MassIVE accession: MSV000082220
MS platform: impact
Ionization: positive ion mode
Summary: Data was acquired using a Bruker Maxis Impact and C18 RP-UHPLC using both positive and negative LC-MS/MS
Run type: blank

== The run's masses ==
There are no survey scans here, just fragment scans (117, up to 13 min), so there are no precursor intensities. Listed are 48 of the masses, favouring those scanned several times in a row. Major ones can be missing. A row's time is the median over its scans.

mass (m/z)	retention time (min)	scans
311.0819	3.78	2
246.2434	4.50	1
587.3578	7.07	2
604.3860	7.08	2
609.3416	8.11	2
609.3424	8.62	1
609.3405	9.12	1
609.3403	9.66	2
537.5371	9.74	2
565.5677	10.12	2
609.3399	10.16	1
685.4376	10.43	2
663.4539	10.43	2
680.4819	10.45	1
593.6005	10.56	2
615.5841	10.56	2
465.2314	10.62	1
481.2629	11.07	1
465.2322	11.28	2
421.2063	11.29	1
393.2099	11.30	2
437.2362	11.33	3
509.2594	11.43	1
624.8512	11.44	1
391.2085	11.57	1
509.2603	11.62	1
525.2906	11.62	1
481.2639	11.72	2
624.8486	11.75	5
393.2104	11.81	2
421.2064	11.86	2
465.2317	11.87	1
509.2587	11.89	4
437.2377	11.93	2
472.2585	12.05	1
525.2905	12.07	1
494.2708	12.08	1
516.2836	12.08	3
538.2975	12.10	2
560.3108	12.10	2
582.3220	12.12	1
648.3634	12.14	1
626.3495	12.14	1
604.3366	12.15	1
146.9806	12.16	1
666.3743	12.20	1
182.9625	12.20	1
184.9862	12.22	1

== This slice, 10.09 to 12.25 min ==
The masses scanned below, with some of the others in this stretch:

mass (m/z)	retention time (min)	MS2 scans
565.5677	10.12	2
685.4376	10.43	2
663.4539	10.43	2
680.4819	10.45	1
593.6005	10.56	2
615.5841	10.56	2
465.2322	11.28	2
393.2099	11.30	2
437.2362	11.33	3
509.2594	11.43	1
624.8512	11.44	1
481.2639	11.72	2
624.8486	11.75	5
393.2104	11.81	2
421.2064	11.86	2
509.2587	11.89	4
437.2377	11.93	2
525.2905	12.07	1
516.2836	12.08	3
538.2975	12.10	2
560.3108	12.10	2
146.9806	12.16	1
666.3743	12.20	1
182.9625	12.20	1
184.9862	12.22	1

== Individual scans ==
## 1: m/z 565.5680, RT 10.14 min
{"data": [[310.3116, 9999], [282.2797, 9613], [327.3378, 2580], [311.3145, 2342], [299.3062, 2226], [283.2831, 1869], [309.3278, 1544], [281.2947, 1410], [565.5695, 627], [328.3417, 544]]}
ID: [M+H]+ of C36H72N2O2; probably N-[2-(hexadecanoylamino)ethyl]octadecanamide, CCCCCCCCCCCCCCCCCC(=O)NCCNC(=O)CCCCCCCCCCCCCCC or a near isomer. Estimated probability 0.73. Likely class: Fatty Acyls.
Peaks: 565.5695 C36H73N2O2+ precursor; 327.3378 C20H43N2O+; 310.3116 C20H40NO+; 309.3278 C20H41N2+; 299.3062 C18H39N2O+; 282.2797 C18H36NO+; 281.2947 C18H37N2+

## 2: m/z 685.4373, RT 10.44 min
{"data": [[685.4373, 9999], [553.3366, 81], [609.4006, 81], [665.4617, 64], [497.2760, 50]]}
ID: [M+Na]+ of C42H63O4P, probably Tris(2,4-di-tert-butylphenyl)phosphate, CC(C)(C)c1ccc(OP(=O)(Oc2ccc(C(C)(C)C)cc2C(C)(C)C)Oc2ccc(C(C)(C)C)cc2C(C)(C)C)c(C(C)(C)C)c1. Estimated probability 0.75. Likely class: Organic phosphoric acids and derivatives. Another ion of the same compound would help confirm this.

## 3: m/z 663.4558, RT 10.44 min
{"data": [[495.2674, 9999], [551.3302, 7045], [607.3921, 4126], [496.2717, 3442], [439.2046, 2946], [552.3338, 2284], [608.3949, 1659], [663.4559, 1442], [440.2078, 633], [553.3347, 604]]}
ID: Elutes with scan 2, and the two masses fit one molecule, C42H63O4P, as [M+Na]+ there and [M+H]+ here. Level 2: Tris(2,4-di-tert-butylphenyl)phosphate | C42H63O4P | [M+H]+ | CC(C)(C)c1ccc(OP(=O)(Oc2ccc(C(C)(C)C)cc2C(C)(C)C)Oc2ccc(C(C)(C)C)cc2C(C)(C)C)c(C(C)(C)C)c1. Compound class: Organic acids and derivatives / Organic phosphoric acids and derivatives.
Peaks: 663.4559 C42H64O4P+ precursor; 607.3921 C38H56O4P+ loss of C4H8; 551.3302 C34H48O4P+; 495.2674 C30H40O4P+; 439.2046 C26H32O4P+

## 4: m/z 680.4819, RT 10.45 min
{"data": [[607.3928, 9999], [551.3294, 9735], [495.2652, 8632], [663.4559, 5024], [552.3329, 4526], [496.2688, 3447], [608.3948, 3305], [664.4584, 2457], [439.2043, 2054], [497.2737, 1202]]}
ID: Comes out with scan 2, and the two masses fit one molecule, C42H63O4P, as [M+Na]+ there and [M+NH4]+ here. [M+NH4]+ of C42H63O4P, probably Tris(2,4-di-tert-butylphenyl)phosphate, CC(C)(C)c1ccc(OP(=O)(Oc2ccc(C(C)(C)C)cc2C(C)(C)C)Oc2ccc(C(C)(C)C)cc2C(C)(C)C)c(C(C)(C)C)c1. Estimated probability 0.80. Likely class: Organic phosphoric acids and derivatives.
Possible structures for C42H63O4P [M+NH4]+ (probability): Tris(2,4-di-tert-butylphenyl)phosphate, CC(C)(C)c1ccc(OP(=O)(Oc2ccc(C(C)(C)C)cc2C(C)(C)C)Oc2ccc(C(C)(C)C)cc2C(C)(C)C)c(C(C)(C)C)c1 0.80; other 0.20
Peaks: 663.4559 C42H64O4P+ loss of NH3; 607.3928 C38H56O4P+ loss of C4H11N; 551.3294 C34H48O4P+; 495.2652 C30H40O4P+; 439.2043 C26H32O4P+

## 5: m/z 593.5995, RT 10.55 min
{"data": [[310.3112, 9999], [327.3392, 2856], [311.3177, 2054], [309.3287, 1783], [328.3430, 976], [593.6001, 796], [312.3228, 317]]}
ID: [M+H]+ of C38H76N2O2; probably CCCCCCCCCCCCCCCCCC(=O)NCCNC(=O)CCCCCCCCCCCCCCCCC or a near isomer. Estimated probability 0.75. Likely class: Fatty Acyls.
Peaks: 593.6001 C38H77N2O2+ precursor; 327.3392 C20H43N2O+; 310.3112 C20H40NO+; 309.3287 C20H41N2+

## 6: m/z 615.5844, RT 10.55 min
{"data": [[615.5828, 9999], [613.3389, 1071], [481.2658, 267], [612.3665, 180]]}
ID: Appears at about the same time as scan 5, and the two masses fit one molecule, C38H76N2O2, as [M+H]+ there and [M+Na]+ here. That would make the ion C38H76N2NaO2+.

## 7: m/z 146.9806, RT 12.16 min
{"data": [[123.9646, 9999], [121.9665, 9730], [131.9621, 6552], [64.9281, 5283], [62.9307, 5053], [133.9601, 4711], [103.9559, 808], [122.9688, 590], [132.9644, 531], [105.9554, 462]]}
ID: Likely inorganic or metal-containing ion. Estimated probability 0.80.

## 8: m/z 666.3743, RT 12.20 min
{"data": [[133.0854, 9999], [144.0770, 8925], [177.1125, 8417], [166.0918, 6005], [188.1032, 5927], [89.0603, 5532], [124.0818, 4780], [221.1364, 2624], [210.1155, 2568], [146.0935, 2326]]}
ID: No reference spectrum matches. No confident formula.

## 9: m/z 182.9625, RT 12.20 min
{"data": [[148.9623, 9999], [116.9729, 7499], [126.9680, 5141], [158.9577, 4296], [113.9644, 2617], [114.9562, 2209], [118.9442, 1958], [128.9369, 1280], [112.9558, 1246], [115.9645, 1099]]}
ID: Likely inorganic or metal-containing ion. Estimated probability 0.80.

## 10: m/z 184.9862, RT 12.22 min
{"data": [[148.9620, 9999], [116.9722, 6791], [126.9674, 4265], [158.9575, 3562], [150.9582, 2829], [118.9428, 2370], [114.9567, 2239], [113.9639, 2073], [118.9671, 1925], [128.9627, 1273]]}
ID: Likely inorganic or metal-containing ion. Estimated probability 0.80.

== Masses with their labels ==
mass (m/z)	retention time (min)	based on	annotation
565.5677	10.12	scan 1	likely N-[2-(hexadecanoylamino)ethyl]octadecanamide or an isomer, C36H72N2O2 [M+H]+, usually a lab contaminant
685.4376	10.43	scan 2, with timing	probably [M+Na]+ of the molecule that gives 663.4539 (putatively Tris(2,4-di-tert-butylphenyl)phosphate), usually a lab contaminant
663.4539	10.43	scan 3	putatively Tris(2,4-di-tert-butylphenyl)phosphate, C42H63O4P [M+H]+, usually a lab contaminant
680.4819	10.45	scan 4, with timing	probably [M+NH4]+ of the molecule that gives 663.4539 (putatively Tris(2,4-di-tert-butylphenyl)phosphate), usually a lab contaminant
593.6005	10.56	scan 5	likely CCCCCCCCCCCCCCCCCC(=O)NCCNC(=O)CCCCCCCCCCCCCCCCC or an isomer, C38H76N2O2 [M+H]+, usually a lab contaminant
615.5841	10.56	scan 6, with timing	probably [M+Na]+ of the molecule that gives 593.6005 (C38H76N2O2), usually a lab contaminant
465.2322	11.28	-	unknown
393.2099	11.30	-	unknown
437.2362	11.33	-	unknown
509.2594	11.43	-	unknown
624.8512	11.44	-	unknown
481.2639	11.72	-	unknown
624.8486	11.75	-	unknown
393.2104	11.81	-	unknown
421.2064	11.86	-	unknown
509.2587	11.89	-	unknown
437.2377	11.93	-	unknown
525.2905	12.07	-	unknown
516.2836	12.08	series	probably an ethoxylated polymer, in a series with steps of C2H4O
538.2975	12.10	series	probably an ethoxylated polymer, in a series with steps of C2H4O
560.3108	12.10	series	probably an ethoxylated polymer, in a series with steps of C2H4O
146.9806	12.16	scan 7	probably an inorganic or metal-containing ion
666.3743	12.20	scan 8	unknown
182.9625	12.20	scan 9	probably an inorganic or metal-containing ion
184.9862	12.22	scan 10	probably an inorganic or metal-containing ion

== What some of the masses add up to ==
- At 10.43 min, 3 masses probably come from one molecule, putatively Tris(2,4-di-tert-butylphenyl)phosphate (C42H63O4P), usually a lab contaminant: 663.4539 [M+H]+, 685.4376 [M+Na]+ and 680.4819 [M+NH4]+.
- At 10.56 min, 2 masses probably come from one molecule, likely CCCCCCCCCCCCCCCCCC(=O)NCCNC(=O)CCCCCCCCCCCCCCCCC or an isomer (C38H76N2O2), usually a lab contaminant: 593.6005 [M+H]+ and 615.5841 [M+Na]+.